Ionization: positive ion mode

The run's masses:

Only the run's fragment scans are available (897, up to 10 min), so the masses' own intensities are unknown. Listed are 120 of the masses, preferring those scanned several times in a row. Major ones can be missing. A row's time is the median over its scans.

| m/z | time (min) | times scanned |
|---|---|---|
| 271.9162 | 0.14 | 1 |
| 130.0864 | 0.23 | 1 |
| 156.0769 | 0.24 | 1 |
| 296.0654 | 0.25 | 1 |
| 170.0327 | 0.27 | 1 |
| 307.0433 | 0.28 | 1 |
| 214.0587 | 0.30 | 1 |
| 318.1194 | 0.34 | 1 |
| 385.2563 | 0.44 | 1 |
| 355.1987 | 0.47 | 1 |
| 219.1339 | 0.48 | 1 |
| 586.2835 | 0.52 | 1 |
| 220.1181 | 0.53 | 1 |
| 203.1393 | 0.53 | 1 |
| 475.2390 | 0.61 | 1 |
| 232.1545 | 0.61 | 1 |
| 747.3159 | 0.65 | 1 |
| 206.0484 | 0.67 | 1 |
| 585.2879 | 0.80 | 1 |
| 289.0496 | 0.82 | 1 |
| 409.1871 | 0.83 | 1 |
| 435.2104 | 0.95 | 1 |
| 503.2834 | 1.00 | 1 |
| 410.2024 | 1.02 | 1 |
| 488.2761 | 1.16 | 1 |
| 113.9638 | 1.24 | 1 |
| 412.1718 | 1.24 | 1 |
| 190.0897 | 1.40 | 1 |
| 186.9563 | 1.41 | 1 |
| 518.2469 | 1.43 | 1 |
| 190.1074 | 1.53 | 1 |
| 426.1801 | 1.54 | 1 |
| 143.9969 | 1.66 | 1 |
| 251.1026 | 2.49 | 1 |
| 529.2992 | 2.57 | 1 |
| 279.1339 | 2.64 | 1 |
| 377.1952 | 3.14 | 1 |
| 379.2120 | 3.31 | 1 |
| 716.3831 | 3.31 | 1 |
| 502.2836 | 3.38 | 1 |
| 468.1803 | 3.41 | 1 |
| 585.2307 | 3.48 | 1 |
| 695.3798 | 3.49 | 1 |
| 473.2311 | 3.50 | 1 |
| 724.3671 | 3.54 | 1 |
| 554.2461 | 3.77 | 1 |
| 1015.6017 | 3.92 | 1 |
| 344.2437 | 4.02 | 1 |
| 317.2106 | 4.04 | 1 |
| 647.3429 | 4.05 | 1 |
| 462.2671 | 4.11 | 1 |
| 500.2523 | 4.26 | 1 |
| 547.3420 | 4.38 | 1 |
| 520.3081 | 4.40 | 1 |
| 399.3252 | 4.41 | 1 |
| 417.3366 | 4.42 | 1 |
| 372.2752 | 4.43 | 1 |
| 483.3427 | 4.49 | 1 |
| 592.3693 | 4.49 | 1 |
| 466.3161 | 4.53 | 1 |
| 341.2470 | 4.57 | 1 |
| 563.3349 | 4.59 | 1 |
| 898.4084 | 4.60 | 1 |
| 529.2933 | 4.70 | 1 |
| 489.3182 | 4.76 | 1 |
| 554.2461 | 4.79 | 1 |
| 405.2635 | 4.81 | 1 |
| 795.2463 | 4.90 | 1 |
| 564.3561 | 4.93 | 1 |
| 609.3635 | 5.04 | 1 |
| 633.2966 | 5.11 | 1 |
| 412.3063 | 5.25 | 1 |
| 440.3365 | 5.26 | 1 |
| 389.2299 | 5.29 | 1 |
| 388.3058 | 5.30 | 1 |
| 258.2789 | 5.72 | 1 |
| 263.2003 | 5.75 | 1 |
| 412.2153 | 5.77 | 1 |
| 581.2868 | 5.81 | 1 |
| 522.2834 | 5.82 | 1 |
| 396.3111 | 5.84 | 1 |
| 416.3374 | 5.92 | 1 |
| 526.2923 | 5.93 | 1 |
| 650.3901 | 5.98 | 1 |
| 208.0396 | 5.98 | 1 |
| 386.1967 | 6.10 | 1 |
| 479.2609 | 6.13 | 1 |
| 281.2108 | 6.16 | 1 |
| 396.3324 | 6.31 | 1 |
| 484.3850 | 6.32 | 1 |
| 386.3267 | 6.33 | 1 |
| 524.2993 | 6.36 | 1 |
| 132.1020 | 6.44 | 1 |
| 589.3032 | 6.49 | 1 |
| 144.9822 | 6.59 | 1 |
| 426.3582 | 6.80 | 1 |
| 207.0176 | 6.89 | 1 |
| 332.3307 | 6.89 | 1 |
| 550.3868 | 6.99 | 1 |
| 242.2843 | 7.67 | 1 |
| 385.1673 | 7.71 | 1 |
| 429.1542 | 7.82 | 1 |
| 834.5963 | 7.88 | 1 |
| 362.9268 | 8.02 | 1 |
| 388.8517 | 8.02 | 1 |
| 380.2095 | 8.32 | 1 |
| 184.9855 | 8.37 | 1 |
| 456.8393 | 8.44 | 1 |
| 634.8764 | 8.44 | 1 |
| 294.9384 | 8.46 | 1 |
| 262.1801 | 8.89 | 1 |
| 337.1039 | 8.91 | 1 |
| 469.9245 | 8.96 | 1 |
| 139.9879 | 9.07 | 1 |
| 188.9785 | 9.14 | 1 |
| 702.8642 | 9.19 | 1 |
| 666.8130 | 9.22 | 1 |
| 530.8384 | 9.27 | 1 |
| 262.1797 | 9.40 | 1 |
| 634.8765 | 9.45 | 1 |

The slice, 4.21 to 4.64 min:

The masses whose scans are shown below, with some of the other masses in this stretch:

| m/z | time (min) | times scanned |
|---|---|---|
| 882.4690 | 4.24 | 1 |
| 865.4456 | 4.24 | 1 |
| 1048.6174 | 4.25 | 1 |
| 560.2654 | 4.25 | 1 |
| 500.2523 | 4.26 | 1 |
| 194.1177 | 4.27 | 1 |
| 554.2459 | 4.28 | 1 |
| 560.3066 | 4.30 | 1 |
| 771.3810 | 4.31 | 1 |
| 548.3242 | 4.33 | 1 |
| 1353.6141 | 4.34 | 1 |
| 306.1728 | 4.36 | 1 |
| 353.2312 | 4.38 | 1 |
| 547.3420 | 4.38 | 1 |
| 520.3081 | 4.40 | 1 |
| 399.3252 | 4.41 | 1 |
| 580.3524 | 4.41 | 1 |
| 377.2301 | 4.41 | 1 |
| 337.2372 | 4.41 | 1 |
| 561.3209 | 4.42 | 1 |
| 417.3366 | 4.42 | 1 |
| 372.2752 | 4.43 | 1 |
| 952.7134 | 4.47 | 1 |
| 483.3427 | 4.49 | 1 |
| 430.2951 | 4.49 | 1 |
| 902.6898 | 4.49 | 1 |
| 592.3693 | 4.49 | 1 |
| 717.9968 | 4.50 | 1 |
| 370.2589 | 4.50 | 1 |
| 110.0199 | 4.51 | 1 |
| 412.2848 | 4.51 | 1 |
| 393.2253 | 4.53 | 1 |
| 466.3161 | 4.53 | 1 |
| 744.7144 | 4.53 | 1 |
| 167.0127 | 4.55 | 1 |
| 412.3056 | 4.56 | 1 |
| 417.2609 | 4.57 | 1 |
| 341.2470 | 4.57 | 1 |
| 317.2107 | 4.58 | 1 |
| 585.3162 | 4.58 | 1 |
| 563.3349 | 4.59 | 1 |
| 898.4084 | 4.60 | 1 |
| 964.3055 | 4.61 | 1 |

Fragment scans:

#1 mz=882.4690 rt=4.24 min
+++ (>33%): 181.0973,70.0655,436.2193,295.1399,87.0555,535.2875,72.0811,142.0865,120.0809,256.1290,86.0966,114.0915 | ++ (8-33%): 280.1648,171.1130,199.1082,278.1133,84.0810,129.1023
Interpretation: Small ions: 171.1130 C8H15N2O2+, 142.0865 C7H12NO2+, 129.1023 C6H13N2O+, 120.0809 C8H10N+, 114.0915 C6H12NO+, 87.0555 C3H7N2O+, 86.0966 C5H12N+, 84.0810 C5H10N+, 72.0811 C4H10N+, 70.0655 C4H8N+.

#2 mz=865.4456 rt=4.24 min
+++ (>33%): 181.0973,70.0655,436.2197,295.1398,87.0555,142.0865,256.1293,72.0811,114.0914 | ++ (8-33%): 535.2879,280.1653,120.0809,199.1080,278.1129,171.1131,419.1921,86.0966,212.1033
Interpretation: Small ions: 171.1131 C8H15N2O2+, 142.0865 C7H12NO2+, 120.0809 C8H10N+, 114.0914 C6H12NO+, 87.0555 C3H7N2O+, 86.0966 C5H12N+, 72.0811 C4H10N+, 70.0655 C4H8N+.

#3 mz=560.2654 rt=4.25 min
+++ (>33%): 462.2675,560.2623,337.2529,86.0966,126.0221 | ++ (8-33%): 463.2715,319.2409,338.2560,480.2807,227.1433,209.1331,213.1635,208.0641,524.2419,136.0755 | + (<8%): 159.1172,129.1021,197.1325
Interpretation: Small ions: 159.1172 C12H15+, 86.0966 C5H12N+.

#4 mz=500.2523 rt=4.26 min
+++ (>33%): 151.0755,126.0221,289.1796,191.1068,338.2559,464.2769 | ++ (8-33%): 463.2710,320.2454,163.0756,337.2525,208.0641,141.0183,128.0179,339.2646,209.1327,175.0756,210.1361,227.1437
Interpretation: Best ion formula, uncertain: C24H38NO10+. (p = 0.71).
Peak formulas, by exact mass:
  m/z 289.1796 C18H25O3+
  m/z 227.1437 C16H19O+
  m/z 209.1327 C16H17+
  m/z 191.1068 C12H15O2+
  m/z 175.0756 C11H11O2+
  m/z 163.0756 C10H11O2+
  m/z 151.0755 C9H11O2+
  m/z 141.0183 C6H5O4+

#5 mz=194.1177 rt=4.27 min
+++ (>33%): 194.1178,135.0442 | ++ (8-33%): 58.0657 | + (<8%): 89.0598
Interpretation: [M]+ of C11H16NO2; best candidate, uncertain: (4-carboxyphenyl)methyl-trimethylazanium, C[N+](C)(C)Cc1ccc(C(=O)O)cc1. (p = 0.57).
Structure candidates for C11H16NO2 [M]+, most likely first:
  (4-carboxyphenyl)methyl-trimethylazanium, C[N+](C)(C)Cc1ccc(C(=O)O)cc1 0.57
  (3-carboxyphenyl)methyl-trimethylazanium, C[N+](C)(C)Cc1cccc(C(=O)O)c1 0.06
  other 0.37
Peak formulas, by exact mass:
  m/z 194.1178 precursor
  m/z 135.0442 C8H7O2+
  m/z 58.0657 C3H8N+

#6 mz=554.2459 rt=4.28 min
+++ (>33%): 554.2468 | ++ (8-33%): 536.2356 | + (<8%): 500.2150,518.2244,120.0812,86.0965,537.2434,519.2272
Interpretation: Mass differences fit H2O to 536.2356, 2 H2O to 518.2244, 3 H2O to 500.2150. Tentative formulas, best first: C23H40NO14+ 0.88. If right, neutral C23H39NO14, [M+H]+. If C23H40NO14+: assigned product ions: 536.2356 C23H38NO13+, 518.2244 C23H36NO12+, 500.2150 C23H34NO11+, 120.0812 C8H10N+, 86.0965 C5H12N+.

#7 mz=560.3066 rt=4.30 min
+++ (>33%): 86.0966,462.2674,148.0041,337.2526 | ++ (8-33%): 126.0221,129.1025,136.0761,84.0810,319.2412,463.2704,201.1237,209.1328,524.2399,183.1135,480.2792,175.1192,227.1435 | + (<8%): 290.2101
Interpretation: Small ions: 136.0761 C8H10NO+, 129.1025 C6H13N2O+, 86.0966 C5H12N+, 84.0810 C5H10N+.

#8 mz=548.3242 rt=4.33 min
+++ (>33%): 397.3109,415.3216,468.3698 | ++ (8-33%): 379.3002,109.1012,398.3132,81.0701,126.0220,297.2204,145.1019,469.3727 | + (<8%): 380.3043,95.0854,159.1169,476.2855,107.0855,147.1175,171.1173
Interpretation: Composition C27H50NO8S+; not identified further.

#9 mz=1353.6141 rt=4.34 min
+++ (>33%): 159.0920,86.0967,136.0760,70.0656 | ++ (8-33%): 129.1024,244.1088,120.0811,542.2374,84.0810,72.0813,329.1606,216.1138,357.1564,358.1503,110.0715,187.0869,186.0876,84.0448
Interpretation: Small ions: 159.0920 C10H11N2+, 136.0760 C8H10NO+, 129.1024 C6H13N2O+, 120.0811 C8H10N+, 110.0715 C5H8N3+, 86.0967 C5H12N+, 84.0810 C5H10N+, 84.0448 C4H6NO+, 72.0813 C4H10N+, 70.0656 C4H8N+.

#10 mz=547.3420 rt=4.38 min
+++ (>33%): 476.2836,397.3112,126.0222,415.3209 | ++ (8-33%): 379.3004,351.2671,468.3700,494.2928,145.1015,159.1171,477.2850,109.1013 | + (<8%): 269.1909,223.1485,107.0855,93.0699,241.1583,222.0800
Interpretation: Likely formula C27H47NO7S ([M+NH4]+, ion C27H51N2O7S+). (p = 0.85). Likely class: Steroids and steroid derivatives.
Structure candidates for C27H47NO7S [M+NH4]+, most likely first:
  CC(CCCC(=O)NCCS(=O)(=O)O)C1CCC2C3C(O)CC4CC(O)CCC4(C)C3CC(O)C12C (in silico) 0.12
  other 0.88
Peak formulas, by exact mass:
  m/z 494.2928 C27H44NO5S+
  m/z 476.2836 C27H42NO4S+
  m/z 468.3700 C27H50NO5+
  m/z 379.3004 C19H43N2O3S+
  m/z 269.1909 C19H25O+
  m/z 241.1583 C17H21O+
  m/z 222.0800 C8H16NO4S+
  m/z 159.1171 C12H15+
  m/z 145.1015 C11H13+
  m/z 126.0222 C2H8NO3S+
  m/z 109.1013 C8H13+
  m/z 107.0855 C8H11+
  m/z 93.0699 C7H9+

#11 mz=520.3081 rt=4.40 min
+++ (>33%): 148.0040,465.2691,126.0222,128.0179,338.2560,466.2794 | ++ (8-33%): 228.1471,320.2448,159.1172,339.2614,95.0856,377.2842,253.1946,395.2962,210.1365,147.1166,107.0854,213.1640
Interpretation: Best ion formula, uncertain: C27H47NNaO5S+. This scan alone may not settle the call. (p = 0.72).
Peak formulas, by exact mass:
  m/z 465.2691 C26H41O5S+
  m/z 395.2962 C22H44NaO2S+
  m/z 377.2842 C22H42NaOS+
  m/z 320.2448 C16H34NO5+
  m/z 253.1946 C19H25+
  m/z 213.1640 C16H21+
  m/z 159.1172 C12H15+
  m/z 147.1166 C11H15+
  m/z 126.0222 C2H8NO3S+
  m/z 107.0854 C8H11+
  m/z 95.0856 C7H11+

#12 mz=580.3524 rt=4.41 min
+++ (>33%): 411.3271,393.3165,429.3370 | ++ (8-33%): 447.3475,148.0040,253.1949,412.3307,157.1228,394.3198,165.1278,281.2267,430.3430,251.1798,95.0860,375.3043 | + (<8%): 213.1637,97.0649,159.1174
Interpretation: Small ions: 165.1278 C11H17O+, 159.1174 C12H15+, 157.1228 C9H17O2+, 97.0649 C6H9O+, 95.0860 C7H11+.

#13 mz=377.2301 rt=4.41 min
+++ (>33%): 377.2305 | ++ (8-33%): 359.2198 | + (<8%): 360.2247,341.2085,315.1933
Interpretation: [M+Na]+ of C20H34O5; best candidate, uncertain: dinoprost, CCCCCC(O)C=CC1C(O)CC(O)C1CC=CCCCC(=O)O. (p = 0.68). Likely class: Fatty Acyls.
Structure candidates for C20H34O5 [M+Na]+, most likely first:
  dinoprost, CCCCCC(O)C=CC1C(O)CC(O)C1CC=CCCCC(=O)O 0.68
  5-F2c-IsoP, CCCCCC=CCC1C(O)CC(O)C1C=CC(O)CCCC(=O)O 0.05
  CCCCCC1C(=O)CC(O)C1C=CC(O)CCCCCCC(=O)O 0.04
  CCC(O)C=CC1C(O)CC(O)C1CC=CCCCCCCC(=O)O 0.04
  other 0.19
Peak formulas, by exact mass:
  m/z 377.2305 precursor
  m/z 359.2198 C20H32NaO4+
  m/z 315.1933 C18H28NaO3+

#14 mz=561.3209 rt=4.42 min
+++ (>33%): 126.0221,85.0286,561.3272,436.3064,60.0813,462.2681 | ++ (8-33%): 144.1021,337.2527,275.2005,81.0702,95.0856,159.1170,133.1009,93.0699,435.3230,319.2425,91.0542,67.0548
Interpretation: Small ions: 159.1170 C12H15+, 144.1021 C7H14NO2+, 133.1009 C10H13+, 95.0856 C7H11+, 93.0699 C7H9+, 91.0542 C7H7+, 85.0286 C4H5O2+, 81.0702 C6H9+, 67.0548 C5H7+, 60.0813 C3H10N+. Tentative formulas, best first: C27H49N2O8S+ 0.09.

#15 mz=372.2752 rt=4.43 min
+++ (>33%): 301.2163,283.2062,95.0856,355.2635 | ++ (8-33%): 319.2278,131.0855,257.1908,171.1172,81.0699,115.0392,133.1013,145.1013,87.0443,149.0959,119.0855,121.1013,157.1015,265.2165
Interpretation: Comes out with scan 13, and the two masses fit one molecule, C20H34O5, as [M+Na]+ there and [M+NH4]+ here. Tentative: dinoprost (C20H34O5, [M+NH4]+), CCCCCC(O)C=CC1C(O)CC(O)C1CC=CCCCC(=O)O, or a close isomer. Class: Fatty Acyls.
Peak formulas, by exact mass:
  m/z 319.2278 C20H31O3+
  m/z 301.2163 C20H29O2+
  m/z 283.2062 C20H27O+
  m/z 265.2165 C17H29O2+
  m/z 257.1908 C18H25O+
  m/z 171.1172 C13H15+
  m/z 157.1015 C12H13+
  m/z 145.1013 C11H13+
  m/z 133.1013 C10H13+
  m/z 131.0855 C10H11+
  m/z 121.1013 C9H13+
  m/z 119.0855 C9H11+
  m/z 95.0856 C7H11+
  m/z 81.0699 C6H9+

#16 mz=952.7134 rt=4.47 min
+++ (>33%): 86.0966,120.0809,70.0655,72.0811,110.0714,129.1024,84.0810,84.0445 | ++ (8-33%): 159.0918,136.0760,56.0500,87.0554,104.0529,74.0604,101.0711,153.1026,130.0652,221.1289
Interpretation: Small ions: 159.0918 C10H11N2+, 153.1026 C8H13N2O+, 136.0760 C8H10NO+, 130.0652 C9H8N+, 129.1024 C6H13N2O+, 120.0809 C8H10N+, 110.0714 C5H8N3+, 101.0711 C4H9N2O+, 87.0554 C3H7N2O+, 86.0966 C5H12N+, 84.0810 C5H10N+, 84.0445 C4H6NO+, 74.0604 C3H8NO+, 72.0811 C4H10N+, 70.0655 C4H8N+, 56.0500 C3H6N+.

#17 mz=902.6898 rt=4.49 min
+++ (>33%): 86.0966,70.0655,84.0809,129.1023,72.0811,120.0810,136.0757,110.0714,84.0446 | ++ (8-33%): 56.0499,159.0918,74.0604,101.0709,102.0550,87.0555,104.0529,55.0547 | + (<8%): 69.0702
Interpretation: Small ions: 159.0918 C10H11N2+, 136.0757 C8H10NO+, 129.1023 C6H13N2O+, 120.0810 C8H10N+, 110.0714 C5H8N3+, 102.0550 C4H8NO2+, 101.0709 C4H9N2O+, 87.0555 C3H7N2O+, 86.0966 C5H12N+, 84.0809 C5H10N+, 84.0446 C4H6NO+, 74.0604 C3H8NO+, 72.0811 C4H10N+, 70.0655 C4H8N+, 69.0702 C5H9+, 56.0499 C3H6N+, 55.0547 C4H7+.

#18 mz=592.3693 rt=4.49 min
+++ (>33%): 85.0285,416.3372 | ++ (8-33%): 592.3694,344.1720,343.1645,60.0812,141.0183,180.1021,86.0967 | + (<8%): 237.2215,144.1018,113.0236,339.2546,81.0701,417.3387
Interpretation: Likely formula C29H53NO11 ([M+H]+, ion C29H54NO11+). (p = 0.81).
Structure candidates for C29H53NO11 [M+H]+, most likely first:
  C[N+](C)(C)CC(CC(=O)[O-])OC(=O)CCCCCCCCCCCCCCCOC1OC(C(=O)O)C(O)C(O)C1O (in silico) 0.17
  other 0.83
Peak formulas, by exact mass:
  m/z 592.3694 precursor
  m/z 416.3372 C23H46NO5+
  m/z 344.1720 C16H26NO7+
  m/z 343.1645 C16H25NO7+•
  m/z 237.2215 C16H29O+
  m/z 180.1021 C10H14NO2+
  m/z 141.0183 C6H5O4+
  m/z 86.0967 C5H12N+
  m/z 85.0285 C4H5O2+
  m/z 60.0812 C3H10N+

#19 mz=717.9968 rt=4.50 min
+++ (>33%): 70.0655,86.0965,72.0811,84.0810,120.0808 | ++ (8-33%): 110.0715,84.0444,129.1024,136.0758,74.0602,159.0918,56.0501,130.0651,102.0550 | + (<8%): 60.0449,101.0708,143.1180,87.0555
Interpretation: Small ions: 159.0918 C10H11N2+, 136.0758 C8H10NO+, 130.0651 C9H8N+, 129.1024 C6H13N2O+, 120.0808 C8H10N+, 110.0715 C5H8N3+, 102.0550 C4H8NO2+, 101.0708 C4H9N2O+, 86.0965 C5H12N+, 84.0810 C5H10N+, 84.0444 C4H6NO+, 74.0602 C3H8NO+, 72.0811 C4H10N+, 70.0655 C4H8N+, 60.0449 C2H6NO+, 56.0501 C3H6N+.

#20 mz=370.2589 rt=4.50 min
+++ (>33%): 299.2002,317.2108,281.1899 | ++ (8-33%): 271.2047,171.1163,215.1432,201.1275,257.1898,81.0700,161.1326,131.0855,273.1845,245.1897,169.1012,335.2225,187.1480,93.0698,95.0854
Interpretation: [M+NH4]+ of C20H32O5; probably Prostaglandin E2, CCCCCC(O)C=CC1C(O)CC(=O)C1CC=CCCCC(=O)O or a near isomer. (p = 0.83). Likely class: Fatty Acyls.
Structure candidates for C20H32O5 [M+NH4]+, most likely first:
  Prostaglandin E2, CCCCCC(O)C=CC1C(O)CC(=O)C1CC=CCCCC(=O)O 0.48
  CCCCCC=CCC1C(=O)CC(O)C1C=CC(O)CCCC(=O)O 0.09
  other 0.43
Peak formulas, by exact mass:
  m/z 335.2225 C20H31O4+
  m/z 317.2108 C20H29O3+
  m/z 299.2002 C20H27O2+
  m/z 281.1899 C20H25O+
  m/z 273.1845 C18H25O2+
  m/z 271.2047 C19H27O+
  m/z 257.1898 C18H25O+
  m/z 245.1897 C17H25O+
  m/z 201.1275 C14H17O+
  m/z 187.1480 C14H19+
  m/z 171.1163 C13H15+
  m/z 169.1012 C13H13+
  m/z 161.1326 C12H17+
  m/z 131.0855 C10H11+
  m/z 95.0854 C7H11+
  m/z 93.0698 C7H9+
  m/z 81.0700 C6H9+

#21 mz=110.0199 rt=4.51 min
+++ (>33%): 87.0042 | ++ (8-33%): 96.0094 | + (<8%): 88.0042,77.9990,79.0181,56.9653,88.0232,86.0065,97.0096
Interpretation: Likely inorganic or metal-containing ion. This scan alone may not settle the call. (p = 0.90)

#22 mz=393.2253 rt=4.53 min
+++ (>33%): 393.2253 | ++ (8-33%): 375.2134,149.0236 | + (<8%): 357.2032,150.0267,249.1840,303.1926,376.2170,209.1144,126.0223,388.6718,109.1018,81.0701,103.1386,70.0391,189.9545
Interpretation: Likely formula C20H34O6 ([M+Na]+, ion C20H34NaO6+). (p = 0.86).
Peak formulas, by exact mass:
  m/z 393.2253 precursor
  m/z 375.2134 C20H32NaO5+
  m/z 303.1926 C17H28NaO3+
  m/z 209.1144 C10H18NaO3+
  m/z 149.0236 C8H5O3+
  m/z 109.1018 C8H13+
  m/z 81.0701 C6H9+

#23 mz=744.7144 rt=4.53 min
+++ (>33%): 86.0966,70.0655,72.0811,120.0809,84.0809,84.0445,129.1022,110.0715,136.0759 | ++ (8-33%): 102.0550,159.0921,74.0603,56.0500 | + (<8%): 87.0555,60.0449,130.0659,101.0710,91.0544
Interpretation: Small ions: 159.0921 C10H11N2+, 136.0759 C8H10NO+, 130.0659 C9H8N+, 129.1022 C6H13N2O+, 120.0809 C8H10N+, 110.0715 C5H8N3+, 102.0550 C4H8NO2+, 101.0710 C4H9N2O+, 87.0555 C3H7N2O+, 86.0966 C5H12N+, 84.0809 C5H10N+, 84.0445 C4H6NO+, 74.0603 C3H8NO+, 72.0811 C4H10N+, 70.0655 C4H8N+, 60.0449 C2H6NO+, 56.0500 C3H6N+.

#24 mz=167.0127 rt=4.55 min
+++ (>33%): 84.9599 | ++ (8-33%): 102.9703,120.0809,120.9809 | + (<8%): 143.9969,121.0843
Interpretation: Probably not a sample metabolite as such: calcium adduct ion, CaC5H7N2O2+. (p = 0.86)

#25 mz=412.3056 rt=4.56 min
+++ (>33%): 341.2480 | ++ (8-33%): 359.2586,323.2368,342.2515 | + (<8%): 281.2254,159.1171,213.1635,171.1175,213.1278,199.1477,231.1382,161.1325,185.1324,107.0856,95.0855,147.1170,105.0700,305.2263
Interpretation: [M+NH4]+ of C23H38O5; best candidate, uncertain: Norcholic acid, CC(CC(=O)O)C1CCC2C3C(O)CC4CC(O)CCC4(C)C3CC(O)C12C. (p = 0.53). Likely class: Steroids and steroid derivatives.
Structure candidates for C23H38O5 [M+NH4]+, most likely first:
  Norcholic acid, CC(CC(=O)O)C1CCC2C3C(O)CC4CC(O)CCC4(C)C3CC(O)C12C 0.53
  CC(CCC(=O)O)C1CCC2C1C(O)CC1C2C(O)CC2CC(O)CCC21C 0.08
  CC(CCC(=O)O)C1CCC2C3C(O)CC4CC(O)CCC4C3CC(O)C12C 0.05
  Noravicholic acid, CC(CC(=O)O)C1C(O)CC2C3C(O)CC4CC(O)CCC4(C)C3CCC21C 0.04
  CC(CCC(=O)O)C1C(O)CC2C1CCC1C2C(O)CC2CC(O)CCC21C 0.04
  other 0.26
Peak formulas, by exact mass:
  m/z 359.2586 C23H35O3+
  m/z 341.2480 C23H33O2+
  m/z 323.2368 C23H31O+
  m/z 281.2254 C21H29+
  m/z 213.1635 C16H21+
  m/z 213.1278 C15H17O+
  m/z 199.1477 C15H19+
  m/z 171.1175 C13H15+
  m/z 159.1171 C12H15+

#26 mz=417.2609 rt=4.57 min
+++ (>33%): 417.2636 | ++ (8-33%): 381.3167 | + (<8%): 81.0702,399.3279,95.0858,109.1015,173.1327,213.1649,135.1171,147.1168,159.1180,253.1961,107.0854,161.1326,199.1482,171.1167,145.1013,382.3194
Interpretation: Elutes with scan 25, and the two masses fit one molecule, C23H38O5, as [M+NH4]+ there and [M+Na]+ here. The ion is then C23H38NaO5+.
Structure candidates for C23H38O5 [M+Na]+, most likely first:
  Norcholic acid, CC(CC(=O)O)C1CCC2C3C(O)CC4CC(O)CCC4(C)C3CC(O)C12C 0.08
  Noravicholic acid, CC(CC(=O)O)C1C(O)CC2C3C(O)CC4CC(O)CCC4(C)C3CCC21C 0.03
  other 0.89
Peak formulas, by exact mass:
  m/z 417.2636 precursor
  m/z 213.1649 C16H21+
  m/z 199.1482 C15H19+
  m/z 173.1327 C13H17+
  m/z 171.1167 C13H15+
  m/z 161.1326 C12H17+
  m/z 147.1168 C11H15+
  m/z 145.1013 C11H13+
  m/z 135.1171 C10H15+
  m/z 109.1015 C8H13+
  m/z 107.0854 C8H11+
  m/z 95.0858 C7H11+
  m/z 81.0702 C6H9+

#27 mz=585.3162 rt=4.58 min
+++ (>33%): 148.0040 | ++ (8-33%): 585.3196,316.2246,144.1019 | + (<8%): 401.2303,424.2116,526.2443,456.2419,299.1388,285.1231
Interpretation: Best ion formula, uncertain: C27H50N2NaO8S+. (p = 0.65).
Structure candidates for C27H50N2O8S [M+Na]+, most likely first:
  C[N+](C)(C)CC(CC(=O)[O-])OC(=O)CCCCCCCC=CCCCCCCCC(=O)NCCS(=O)(=O)O (in silico) 0.15
  other 0.85
Peak formulas, by exact mass:
  m/z 585.3196 precursor
  m/z 526.2443 C24H41NNaO8S+
  m/z 456.2419 C23H38NO6S+
  m/z 424.2116 C20H35NNaO5S+
  m/z 316.2246 C18H31NNaO2+
  m/z 299.1388 C17H19N2O3+
  m/z 285.1231 C16H17N2O3+
  m/z 144.1019 C7H14NO2+

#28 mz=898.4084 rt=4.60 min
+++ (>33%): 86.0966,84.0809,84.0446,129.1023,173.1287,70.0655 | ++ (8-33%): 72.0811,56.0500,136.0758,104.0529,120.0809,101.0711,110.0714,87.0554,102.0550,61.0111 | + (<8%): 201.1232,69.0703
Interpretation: Small ions: 173.1287 C8H17N2O2+, 136.0758 C8H10NO+, 129.1023 C6H13N2O+, 120.0809 C8H10N+, 110.0714 C5H8N3+, 102.0550 C4H8NO2+, 101.0711 C4H9N2O+, 87.0554 C3H7N2O+, 86.0966 C5H12N+, 84.0809 C5H10N+, 84.0446 C4H6NO+, 72.0811 C4H10N+, 70.0655 C4H8N+, 69.0703 C5H9+, 56.0500 C3H6N+.

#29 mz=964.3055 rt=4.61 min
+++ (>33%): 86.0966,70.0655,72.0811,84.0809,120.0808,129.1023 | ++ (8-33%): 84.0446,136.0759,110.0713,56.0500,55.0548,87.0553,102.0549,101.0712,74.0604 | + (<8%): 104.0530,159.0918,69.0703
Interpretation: Small ions: 159.0918 C10H11N2+, 136.0759 C8H10NO+, 129.1023 C6H13N2O+, 120.0808 C8H10N+, 110.0713 C5H8N3+, 102.0549 C4H8NO2+, 101.0712 C4H9N2O+, 87.0553 C3H7N2O+, 86.0966 C5H12N+, 84.0809 C5H10N+, 84.0446 C4H6NO+, 74.0604 C3H8NO+, 72.0811 C4H10N+, 70.0655 C4H8N+, 69.0703 C5H9+, 56.0500 C3H6N+, 55.0548 C4H7+.

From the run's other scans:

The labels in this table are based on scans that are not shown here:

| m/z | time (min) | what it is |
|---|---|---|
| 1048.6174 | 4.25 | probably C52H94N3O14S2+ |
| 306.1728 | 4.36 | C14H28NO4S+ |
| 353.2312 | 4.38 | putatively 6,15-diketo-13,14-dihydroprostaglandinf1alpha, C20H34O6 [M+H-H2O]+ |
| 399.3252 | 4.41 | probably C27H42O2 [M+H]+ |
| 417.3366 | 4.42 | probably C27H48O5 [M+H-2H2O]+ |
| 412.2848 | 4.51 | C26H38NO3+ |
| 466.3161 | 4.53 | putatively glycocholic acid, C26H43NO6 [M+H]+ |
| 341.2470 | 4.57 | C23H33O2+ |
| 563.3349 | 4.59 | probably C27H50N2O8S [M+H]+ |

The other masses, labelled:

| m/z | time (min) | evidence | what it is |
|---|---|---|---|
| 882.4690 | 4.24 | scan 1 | unassigned |
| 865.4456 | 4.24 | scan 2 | unassigned |
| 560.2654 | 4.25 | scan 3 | unassigned |
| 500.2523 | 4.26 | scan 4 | tentatively C24H38NO10+ |
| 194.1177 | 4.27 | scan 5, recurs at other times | tentatively (4-carboxyphenyl)methyl-trimethylazanium, C11H16NO2 [M]+, usually a lab contaminant (perhaps background, or a peak's tail) |
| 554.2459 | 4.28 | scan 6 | unassigned |
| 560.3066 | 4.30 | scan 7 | unassigned |
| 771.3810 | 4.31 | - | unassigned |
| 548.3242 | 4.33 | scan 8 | probably C27H50NO8S+ |
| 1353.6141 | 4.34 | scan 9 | unassigned |
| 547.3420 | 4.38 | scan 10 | probably C27H47NO7S [M+NH4]+ |
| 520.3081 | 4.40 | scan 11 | tentatively C27H47NNaO5S+ |
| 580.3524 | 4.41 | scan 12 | unassigned |
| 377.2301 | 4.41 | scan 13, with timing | probably [M+Na]+ of the molecule that gives 372.2752 (tentatively dinoprost or an isomer) |
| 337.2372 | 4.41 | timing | probably [M+H-H2O]+ of the molecule that gives 372.2752 (tentatively dinoprost or an isomer) |
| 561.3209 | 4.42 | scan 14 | unassigned |
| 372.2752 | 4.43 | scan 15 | tentatively dinoprost or an isomer, C20H34O5 [M+NH4]+ |
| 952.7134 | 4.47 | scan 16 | unassigned |
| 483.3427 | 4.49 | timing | probably [M+NH4]+ of the molecule that gives 466.3161 (putatively glycocholic acid) |
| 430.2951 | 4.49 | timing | probably [M+H-2H2O]+ of the molecule that gives 466.3161 (putatively glycocholic acid) |
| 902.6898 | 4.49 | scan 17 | unassigned |
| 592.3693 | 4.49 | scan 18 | probably C29H53NO11 [M+H]+ |
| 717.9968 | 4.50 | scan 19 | unassigned |
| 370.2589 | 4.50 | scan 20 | likely Prostaglandin E2 or an isomer, C20H32O5 [M+NH4]+ |
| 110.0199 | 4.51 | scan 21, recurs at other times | probably an inorganic or metal-containing ion (perhaps background, or a peak's tail) |
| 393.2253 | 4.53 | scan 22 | probably C20H34O6 [M+Na]+ |
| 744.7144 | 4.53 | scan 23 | unassigned |
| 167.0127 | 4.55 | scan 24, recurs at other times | probably a calcium adduct ion (perhaps background, or a peak's tail) |
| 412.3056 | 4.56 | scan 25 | tentatively Norcholic acid, C23H38O5 [M+NH4]+ |
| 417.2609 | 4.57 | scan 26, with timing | probably [M+Na]+ of the molecule that gives 412.3056 (tentatively Norcholic acid) |
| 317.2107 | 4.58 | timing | probably [M+H-2H2O]+ of the molecule that gives 370.2589 (likely Prostaglandin E2 or an isomer) |
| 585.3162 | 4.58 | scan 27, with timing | probably [M+Na]+ of the molecule that gives 563.3349 (C27H50N2O8S) |
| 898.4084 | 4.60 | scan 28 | unassigned |
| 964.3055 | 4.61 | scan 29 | unassigned |

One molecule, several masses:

- At 4.43 min, 3 masses probably come from one molecule, tentatively dinoprost or an isomer (C20H34O5): 372.2752 [M+NH4]+, 377.2301 [M+Na]+ and 337.2372 [M+H-H2O]+.
- At 4.50 min, 2 masses probably come from one molecule, likely Prostaglandin E2 or an isomer (C20H32O5): 370.2589 [M+NH4]+ and 317.2107 [M+H-2H2O]+.
- At 4.53 min, 3 masses probably come from one molecule, putatively glycocholic acid (C26H43NO6): 466.3161 [M+H]+, 483.3427 [M+NH4]+ and 430.2951 [M+H-2H2O]+.
- At 4.56 min, 2 masses probably come from one molecule, tentatively Norcholic acid (C23H38O5): 412.3056 [M+NH4]+ and 417.2609 [M+Na]+.
- At 4.59 min, 2 masses probably come from one molecule, C27H50N2O8S: 563.3349 [M+H]+ and 585.3162 [M+Na]+.